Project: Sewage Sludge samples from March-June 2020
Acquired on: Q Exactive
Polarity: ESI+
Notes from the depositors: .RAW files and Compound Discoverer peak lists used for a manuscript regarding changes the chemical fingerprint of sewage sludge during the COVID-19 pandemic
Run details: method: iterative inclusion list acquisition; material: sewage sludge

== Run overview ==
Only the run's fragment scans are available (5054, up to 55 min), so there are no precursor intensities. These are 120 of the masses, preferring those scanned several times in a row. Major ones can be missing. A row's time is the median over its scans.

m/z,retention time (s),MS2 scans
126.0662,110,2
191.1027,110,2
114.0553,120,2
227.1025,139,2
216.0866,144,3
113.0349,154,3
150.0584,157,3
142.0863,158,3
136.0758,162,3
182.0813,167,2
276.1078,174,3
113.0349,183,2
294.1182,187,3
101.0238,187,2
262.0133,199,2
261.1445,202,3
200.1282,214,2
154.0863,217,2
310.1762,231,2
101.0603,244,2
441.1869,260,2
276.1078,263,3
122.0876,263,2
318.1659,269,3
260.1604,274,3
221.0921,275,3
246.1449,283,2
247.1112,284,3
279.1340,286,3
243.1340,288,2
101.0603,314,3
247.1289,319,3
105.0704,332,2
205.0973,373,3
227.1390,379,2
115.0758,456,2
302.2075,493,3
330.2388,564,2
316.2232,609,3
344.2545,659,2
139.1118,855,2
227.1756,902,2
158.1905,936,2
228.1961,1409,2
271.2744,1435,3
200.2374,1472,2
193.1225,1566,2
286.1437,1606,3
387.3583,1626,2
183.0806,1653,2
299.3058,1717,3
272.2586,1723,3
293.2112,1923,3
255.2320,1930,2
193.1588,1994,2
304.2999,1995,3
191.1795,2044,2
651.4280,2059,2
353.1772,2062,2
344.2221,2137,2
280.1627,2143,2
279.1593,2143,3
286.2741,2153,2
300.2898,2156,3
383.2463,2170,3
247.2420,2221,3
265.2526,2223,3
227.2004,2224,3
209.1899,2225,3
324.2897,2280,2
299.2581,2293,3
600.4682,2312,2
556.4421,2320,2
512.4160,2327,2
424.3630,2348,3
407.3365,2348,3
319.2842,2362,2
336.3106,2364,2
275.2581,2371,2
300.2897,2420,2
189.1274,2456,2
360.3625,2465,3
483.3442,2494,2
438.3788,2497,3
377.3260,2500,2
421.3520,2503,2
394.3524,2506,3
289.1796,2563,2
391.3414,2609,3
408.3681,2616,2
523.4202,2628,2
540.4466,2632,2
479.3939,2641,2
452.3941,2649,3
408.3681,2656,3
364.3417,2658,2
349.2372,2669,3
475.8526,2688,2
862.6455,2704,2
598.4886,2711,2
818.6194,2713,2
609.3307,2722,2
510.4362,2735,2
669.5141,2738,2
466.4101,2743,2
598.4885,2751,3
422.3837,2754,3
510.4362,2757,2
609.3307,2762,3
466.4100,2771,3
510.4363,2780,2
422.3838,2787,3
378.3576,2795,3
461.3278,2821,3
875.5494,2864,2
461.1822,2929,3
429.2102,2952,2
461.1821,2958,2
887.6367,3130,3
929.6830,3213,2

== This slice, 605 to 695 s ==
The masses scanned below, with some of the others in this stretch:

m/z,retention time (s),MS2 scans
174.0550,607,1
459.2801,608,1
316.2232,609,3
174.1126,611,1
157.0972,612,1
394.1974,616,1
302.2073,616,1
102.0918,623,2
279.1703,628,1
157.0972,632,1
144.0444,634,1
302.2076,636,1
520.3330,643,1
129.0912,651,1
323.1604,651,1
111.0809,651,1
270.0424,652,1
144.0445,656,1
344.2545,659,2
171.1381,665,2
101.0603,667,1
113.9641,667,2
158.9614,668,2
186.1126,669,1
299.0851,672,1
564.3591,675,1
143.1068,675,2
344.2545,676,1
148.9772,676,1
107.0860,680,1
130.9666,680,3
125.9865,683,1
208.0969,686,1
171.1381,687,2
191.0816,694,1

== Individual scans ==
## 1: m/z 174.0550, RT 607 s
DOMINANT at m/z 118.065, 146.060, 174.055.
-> Composition C10H8NO2+; not identified further. Possibly formed in the source. Estimated probability 1.00.
Peaks:
  174.055 precursor
  146.060 C9H8NO+ (loss of CO)
  118.065 C8H8N+ (loss of C2O2)

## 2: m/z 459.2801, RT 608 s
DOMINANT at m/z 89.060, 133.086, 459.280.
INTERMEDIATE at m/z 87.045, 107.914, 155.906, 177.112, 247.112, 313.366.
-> Best structure, with high confidence: decaethylene glycol, OCCOCCOCCOCCOCCOCCOCCOCCOCCOCCO (C20H42O11, [M+H]+). Estimated probability 0.90.
Structure candidates for C20H42O11 [M+H]+, most likely first:
  decaethylene glycol, OCCOCCOCCOCCOCCOCCOCCOCCOCCOCCO, p=90%
  not listed, p=10%
Peaks:
  459.280 precursor
  177.112 C8H17O4+
  133.086 C6H13O3+
  89.060 C4H9O2+
  87.045 C4H7O2+

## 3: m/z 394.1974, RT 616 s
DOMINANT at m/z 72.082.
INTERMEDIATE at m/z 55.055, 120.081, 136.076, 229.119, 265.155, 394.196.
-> Likely formula C19H27N3O6 ([M+H]+, ion C19H28N3O6+). Estimated probability 0.99.
Structure candidates for C19H27N3O6 [M+H]+, most likely first:
  Glu-Val-Phe, CC(C)C(NC(=O)C(N)CCC(=O)O)C(=O)NC(Cc1ccccc1)C(=O)O, p=10%
  CC(C)C(NC(=O)CCC(N)C(=O)O)C(=O)NC(Cc1ccccc1)C(=O)O (in silico), p=10%
  Val-Phe-Glu, CC(C)C(N)C(=O)NC(Cc1ccccc1)C(=O)NC(CCC(=O)O)C(=O)O, p=4%
  Val-Glu-Phe, CC(C)C(N)C(=O)NC(CCC(=O)O)C(=O)NC(Cc1ccccc1)C(=O)O, p=4%
  not listed, p=72%
Peaks:
  394.196 precursor
  265.155 C14H21N2O3+ (loss of C5H7NO3)
  229.119 C10H17N2O4+ (loss of C9H11NO2)
  136.076 C8H10NO+
  120.081 C8H10N+
  72.082 C4H10N+
  55.055 C4H7+

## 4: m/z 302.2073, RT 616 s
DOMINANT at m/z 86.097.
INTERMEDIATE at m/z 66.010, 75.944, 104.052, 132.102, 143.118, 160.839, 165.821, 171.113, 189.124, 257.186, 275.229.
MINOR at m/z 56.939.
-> Likely formula C14H27N3O4 ([M+H]+, ion C14H28N3O4+). Estimated probability 0.94.
Structure candidates for C14H27N3O4 [M+H]+, most likely first:
  CC(C)CC(N)C(=O)NCC(=O)NC(CC(C)C)C(=O)O, p=13%
  Leu-Gly-Ile, CCC(C)C(NC(=O)CNC(=O)C(N)CC(C)C)C(=O)O, p=8%
  Ile-Gly-Leu, CCC(C)C(N)C(=O)NCC(=O)NC(CC(C)C)C(=O)O, p=7%
  Ile-Gly-Ile, CCC(C)C(N)C(=O)NCC(=O)NC(C(=O)O)C(C)CC, p=5%
  not listed, p=67%
Peaks:
  189.124 C8H17N2O3+ (loss of C6H11NO)
  171.113 C8H15N2O2+ (loss of C6H13NO2)
  143.118 C7H15N2O+ (loss of C7H13NO3)
  132.102 C6H14NO2+ (loss of C8H14N2O2)
  86.097 C5H12N+

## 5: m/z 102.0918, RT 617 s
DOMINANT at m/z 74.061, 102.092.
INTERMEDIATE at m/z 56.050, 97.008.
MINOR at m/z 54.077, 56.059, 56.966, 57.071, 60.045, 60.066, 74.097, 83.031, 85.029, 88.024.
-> Composition C5H12NO+; not identified further. Estimated probability 0.91.
Peaks:
  102.092 precursor
  74.097 C4H12N+ (loss of CO)
  74.061 C3H8NO+ (loss of C2H4)
  60.045 C2H6NO+ (loss of C3H6)
  57.071 C4H9+ (loss of CH3NO)
  56.050 C3H6N+ (loss of C2H6O)

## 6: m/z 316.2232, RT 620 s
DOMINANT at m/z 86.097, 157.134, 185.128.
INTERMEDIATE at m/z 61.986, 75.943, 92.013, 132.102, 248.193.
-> Likely formula C15H29N3O4 ([M+H]+, ion C15H30N3O4+). Estimated probability 0.98.
Structure candidates for C15H29N3O4 [M+H]+, most likely first:
  Ala-Ile-Ile, CCC(C)C(NC(=O)C(NC(=O)C(C)N)C(C)CC)C(=O)O, p=8%
  Ala-Ile-Leu, CCC(C)C(NC(=O)C(C)N)C(=O)NC(CC(C)C)C(=O)O, p=6%
  Ala-Leu-Ile, CCC(C)C(NC(=O)C(CC(C)C)NC(=O)C(C)N)C(=O)O, p=5%
  Ala-Leu-Leu, CC(C)CC(NC(=O)C(CC(C)C)NC(=O)C(C)N)C(=O)O, p=3%
  not listed, p=78%
Peaks:
  185.128 C9H17N2O2+ (loss of C6H13NO2)
  157.134 C8H17N2O+ (loss of C7H13NO3)
  132.102 C6H14NO2+ (loss of C9H16N2O2)
  86.097 C5H12N+

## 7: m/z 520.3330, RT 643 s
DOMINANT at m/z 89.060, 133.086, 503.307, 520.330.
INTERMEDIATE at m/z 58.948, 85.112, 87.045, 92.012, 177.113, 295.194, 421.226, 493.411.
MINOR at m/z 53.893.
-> Best structure, with high confidence: undecaethylene glycol, OCCOCCOCCOCCOCCOCCOCCOCCOCCOCCOCCO (C22H46O12, [M+NH4]+). Estimated probability 0.93.
Structure candidates for C22H46O12 [M+NH4]+, most likely first:
  undecaethylene glycol, OCCOCCOCCOCCOCCOCCOCCOCCOCCOCCOCCO, p=93%
  not listed, p=7%
Peaks:
  520.330 precursor
  503.307 C22H47O12+ (loss of NH3)
  177.113 C8H17O4+
  133.086 C6H13O3+
  89.060 C4H9O2+
  87.045 C4H7O2+

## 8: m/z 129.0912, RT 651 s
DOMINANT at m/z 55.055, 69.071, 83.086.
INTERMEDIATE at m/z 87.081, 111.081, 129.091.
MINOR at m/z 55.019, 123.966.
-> Likely formula C7H12O2 ([M+H]+, ion C7H13O2+). Estimated probability 0.94. Class: Lactones.
Structure candidates for C7H12O2 [M+H]+, most likely first:
  CCC1CCCC(=O)O1, p=4%
  4-butan-2-yloxetan-2-one, CCC(C)C1CC(=O)O1, p=4%
  CC1CCC(=O)OC1C, p=4%
  not listed, p=88%
Peaks:
  129.091 precursor
  111.081 C7H11O+ (loss of H2O)
  87.081 C5H11O+ (loss of C2H2O)
  83.086 C6H11+ (loss of CH2O2)
  69.071 C5H9+ (loss of C2H4O2)
  55.055 C4H7+ (loss of C3H6O2)
  55.019 C3H3O+ (loss of C4H10O)

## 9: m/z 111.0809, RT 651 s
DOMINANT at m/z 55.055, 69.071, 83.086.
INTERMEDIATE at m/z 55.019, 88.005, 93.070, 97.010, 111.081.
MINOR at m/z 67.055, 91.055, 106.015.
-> Appears at about the same time as scan 8, and together they fit one molecule, C7H12O2, as [M+H]+ there and [M+H-H2O]+ here. So this ion is probably C7H11O+.
Structure candidates for C7H12O2 [M+H-H2O]+, most likely first:
  2-heptenoic acid, CCCCC=CC(=O)O, p=13%
  5-propyloxolan-2-one, CCCC1CCC(=O)O1, p=6%
  not listed, p=81%
Peaks:
  111.081 precursor
  93.070 C7H9+ (loss of H2O)
  83.086 C6H11+ (loss of CO)
  69.071 C5H9+ (loss of C2H2O)
  67.055 C5H7+ (loss of C2H4O)
  55.055 C4H7+ (loss of C3H4O)
  55.019 C3H3O+ (loss of C4H8)

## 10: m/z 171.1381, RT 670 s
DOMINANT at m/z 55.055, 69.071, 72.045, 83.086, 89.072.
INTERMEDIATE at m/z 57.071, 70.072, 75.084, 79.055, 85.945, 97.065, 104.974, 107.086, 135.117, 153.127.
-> Likely formula C10H18O2 ([M+H]+, ion C10H19O2+).

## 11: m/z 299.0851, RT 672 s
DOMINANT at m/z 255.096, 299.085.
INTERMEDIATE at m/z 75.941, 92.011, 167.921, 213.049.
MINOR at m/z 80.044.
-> Mass differences fit CO2 to 255.096. Candidate ion formulas, none certain: C16H15N2O2S+, score 0.36; C10H16N2NaO7+, score 0.31.

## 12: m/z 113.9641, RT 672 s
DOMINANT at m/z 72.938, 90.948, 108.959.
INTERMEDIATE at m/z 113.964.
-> Likely iron adduct ion: FeC2H4NO+. Estimated probability 0.97.

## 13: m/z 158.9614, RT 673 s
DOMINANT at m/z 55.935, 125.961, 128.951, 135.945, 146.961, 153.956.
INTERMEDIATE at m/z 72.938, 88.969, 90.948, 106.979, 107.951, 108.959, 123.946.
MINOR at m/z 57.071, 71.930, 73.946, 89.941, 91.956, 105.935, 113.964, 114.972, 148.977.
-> Reads as salt cluster ion. Estimated probability 0.80.

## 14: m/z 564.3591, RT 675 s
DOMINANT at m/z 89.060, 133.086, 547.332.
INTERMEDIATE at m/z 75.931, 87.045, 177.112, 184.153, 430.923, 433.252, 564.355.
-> Best structure, with high confidence: dodecaethylene glycol, OCCOCCOCCOCCOCCOCCOCCOCCOCCOCCOCCOCCO (C24H50O13, [M+NH4]+). Estimated probability 0.95. Class: Organooxygen compounds.
Structure candidates for C24H50O13 [M+NH4]+, most likely first:
  dodecaethylene glycol, OCCOCCOCCOCCOCCOCCOCCOCCOCCOCCOCCOCCO, p=95%
  not listed, p=5%
Peaks:
  564.355 precursor
  133.086 C6H13O3+
  89.060 C4H9O2+
  87.045 C4H7O2+

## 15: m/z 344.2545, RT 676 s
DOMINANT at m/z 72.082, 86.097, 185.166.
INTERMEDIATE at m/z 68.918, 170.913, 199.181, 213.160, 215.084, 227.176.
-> Likely formula C17H33N3O4 ([M+H]+, ion C17H34N3O4+). Estimated probability 0.96. Class: Polypeptides.
Structure candidates for C17H33N3O4 [M+H]+, most likely first:
  Val-Ile-Ile, CCC(C)C(NC(=O)C(NC(=O)C(N)C(C)C)C(C)CC)C(=O)O, p=6%
  Val-Ile-Leu, CCC(C)C(NC(=O)C(N)C(C)C)C(=O)NC(CC(C)C)C(=O)O, p=4%
  Val-Leu-Ile, CCC(C)C(NC(=O)C(CC(C)C)NC(=O)C(N)C(C)C)C(=O)O, p=3%
  not listed, p=87%
Peaks:
  227.176 C12H23N2O2+ (loss of C5H11NO2)
  199.181 C11H23N2O+ (loss of C6H11NO3)
  185.166 C10H21N2O+ (loss of C7H13NO3)
  86.097 C5H12N+
  72.082 C4H10N+

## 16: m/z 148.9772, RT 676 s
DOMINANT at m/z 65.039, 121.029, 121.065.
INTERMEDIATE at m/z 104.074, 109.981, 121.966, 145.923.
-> Reads as inorganic or metal-containing ion. This scan alone may not settle the call. Estimated probability 0.72.

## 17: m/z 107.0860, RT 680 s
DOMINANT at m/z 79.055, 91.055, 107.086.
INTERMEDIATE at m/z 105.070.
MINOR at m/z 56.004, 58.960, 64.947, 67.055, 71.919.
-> Composition C8H11+; not identified further. Estimated probability 1.00.
Structure candidates for C8H12O [M+H-H2O]+, most likely first:
  2,5-dimethylcyclohexa-2,4-dien-1-ol, CC1=CC=C(C)C(O)C1, p=7%
  1,5-dimethylcyclohexa-2,4-dien-1-ol, CC1=CC=CC(C)(O)C1, p=6%
  1,4-dimethylcyclohexa-2,4-dien-1-ol, CC1=CCC(C)(O)C=C1, p=5%
  not listed, p=82%
Peaks:
  107.086 precursor
  91.055 C7H7+ (loss of CH4)
  79.055 C6H7+ (loss of C2H4)

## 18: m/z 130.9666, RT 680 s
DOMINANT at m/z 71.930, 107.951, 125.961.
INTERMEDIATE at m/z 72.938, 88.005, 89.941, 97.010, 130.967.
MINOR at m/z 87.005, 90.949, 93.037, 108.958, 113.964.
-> Reads as inorganic or metal-containing ion. Estimated probability 0.80.

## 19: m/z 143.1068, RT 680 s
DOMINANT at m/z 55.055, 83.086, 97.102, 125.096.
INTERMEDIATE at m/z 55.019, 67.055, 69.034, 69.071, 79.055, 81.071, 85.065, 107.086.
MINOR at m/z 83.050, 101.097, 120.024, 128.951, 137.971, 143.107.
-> Tentatively gamma-Octanolactone, CCCCC1CCC(=O)O1 (C8H14O2, [M+H]+). Estimated probability 0.50. Class: Lactones.
Structure candidates for C8H14O2 [M+H]+, most likely first:
  gamma-Octanolactone, CCCCC1CCC(=O)O1, p=50%
  CCCC1CCCC(=O)O1, p=17%
  not listed, p=33%
Peaks:
  143.107 precursor
  125.096 C8H13O+ (loss of H2O)
  107.086 C8H11+ (loss of 2 H2O)
  97.102 C7H13+ (loss of CH2O2)
  85.065 C5H9O+ (loss of C3H6O)
  83.086 C6H11+ (loss of C2H4O2)
  83.050 C5H7O+ (loss of C3H8O)
  81.071 C6H9+ (loss of C2H6O2)
  79.055 C6H7+
  69.071 C5H9+ (loss of C3H6O2)
  69.034 C4H5O+ (loss of C4H10O)
  67.055 C5H7+ (loss of C3H8O2)
  55.055 C4H7+ (loss of C4H8O2)
  55.019 C3H3O+ (loss of C5H12O)

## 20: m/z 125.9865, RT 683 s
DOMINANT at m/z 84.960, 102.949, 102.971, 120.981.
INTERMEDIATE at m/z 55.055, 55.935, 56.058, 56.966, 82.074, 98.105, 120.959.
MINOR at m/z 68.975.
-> Reads as inorganic or metal-containing ion. Estimated probability 0.80.

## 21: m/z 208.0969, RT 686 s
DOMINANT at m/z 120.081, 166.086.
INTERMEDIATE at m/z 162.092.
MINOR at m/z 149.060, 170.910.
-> Best structure, with high confidence: N-acetylphenylalanine, CC(=O)NC(Cc1ccccc1)C(=O)O (C11H13NO3, [M+H]+). Estimated probability 0.92.
Structure candidates for C11H13NO3 [M+H]+, most likely first:
  N-acetylphenylalanine, CC(=O)NC(Cc1ccccc1)C(=O)O, p=92%
  not listed, p=8%
Peaks:
  166.086 C9H12NO2+ (loss of C2H2O)
  162.092 C10H12NO+ (loss of CH2O2)
  120.081 C8H10N+ phenylalanine immonium

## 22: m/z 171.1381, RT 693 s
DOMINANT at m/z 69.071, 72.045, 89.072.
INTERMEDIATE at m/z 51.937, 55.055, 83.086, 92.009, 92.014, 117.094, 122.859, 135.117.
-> Best ion formula, uncertain: C10H19O2+. This spectrum alone may not be enough to confirm it.

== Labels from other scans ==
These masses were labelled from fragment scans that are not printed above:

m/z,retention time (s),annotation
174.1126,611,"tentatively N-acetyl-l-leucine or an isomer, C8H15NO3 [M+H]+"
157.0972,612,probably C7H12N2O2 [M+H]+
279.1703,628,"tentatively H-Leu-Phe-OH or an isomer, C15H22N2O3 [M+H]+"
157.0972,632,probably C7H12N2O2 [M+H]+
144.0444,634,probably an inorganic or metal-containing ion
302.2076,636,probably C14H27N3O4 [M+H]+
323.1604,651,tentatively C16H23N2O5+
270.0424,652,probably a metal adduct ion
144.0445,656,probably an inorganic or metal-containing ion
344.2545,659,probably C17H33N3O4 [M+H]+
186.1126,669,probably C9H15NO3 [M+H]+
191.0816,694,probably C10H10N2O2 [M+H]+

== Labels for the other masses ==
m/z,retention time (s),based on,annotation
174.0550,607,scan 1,C10H8NO2+
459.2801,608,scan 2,"decaethylene glycol, C20H42O11 [M+H]+, usually a lab contaminant"
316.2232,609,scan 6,probably C15H29N3O4 [M+H]+
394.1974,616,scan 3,probably C19H27N3O6 [M+H]+
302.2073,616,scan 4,probably C14H27N3O4 [M+H]+
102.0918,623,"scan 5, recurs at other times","C5H12NO+ (perhaps background, or a peak's tail)"
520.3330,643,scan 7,"undecaethylene glycol, C22H46O12 [M+NH4]+, usually a lab contaminant"
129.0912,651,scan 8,probably C7H12O2 [M+H]+
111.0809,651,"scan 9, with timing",probably [M+H-H2O]+ of the molecule that gives 129.0912 (C7H12O2)
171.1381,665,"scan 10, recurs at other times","probably C10H18O2 [M+H]+ (perhaps background, or a peak's tail)"
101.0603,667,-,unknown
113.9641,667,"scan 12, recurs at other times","probably an iron adduct ion (perhaps background, or a peak's tail)"
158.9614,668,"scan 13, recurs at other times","probably a salt cluster ion (perhaps background, or a peak's tail)"
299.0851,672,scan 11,unknown
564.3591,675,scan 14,"dodecaethylene glycol, C24H50O13 [M+NH4]+, usually a lab contaminant"
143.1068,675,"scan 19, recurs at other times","tentatively gamma-Octanolactone, C8H14O2 [M+H]+ (perhaps background, or a peak's tail)"
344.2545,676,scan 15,probably C17H33N3O4 [M+H]+
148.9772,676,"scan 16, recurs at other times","probably an inorganic or metal-containing ion (perhaps background, or a peak's tail)"
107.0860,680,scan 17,C8H11+
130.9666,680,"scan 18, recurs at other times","probably an inorganic or metal-containing ion (perhaps background, or a peak's tail)"
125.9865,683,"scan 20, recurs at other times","probably an inorganic or metal-containing ion (perhaps background, or a peak's tail)"
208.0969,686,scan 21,"N-acetylphenylalanine, C11H13NO3 [M+H]+"
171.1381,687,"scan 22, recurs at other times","tentatively C10H19O2+ (perhaps background, or a peak's tail)"

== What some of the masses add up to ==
- At 651 s, 2 masses probably come from one molecule, C7H12O2: 129.0912 [M+H]+ and 111.0809 [M+H-H2O]+.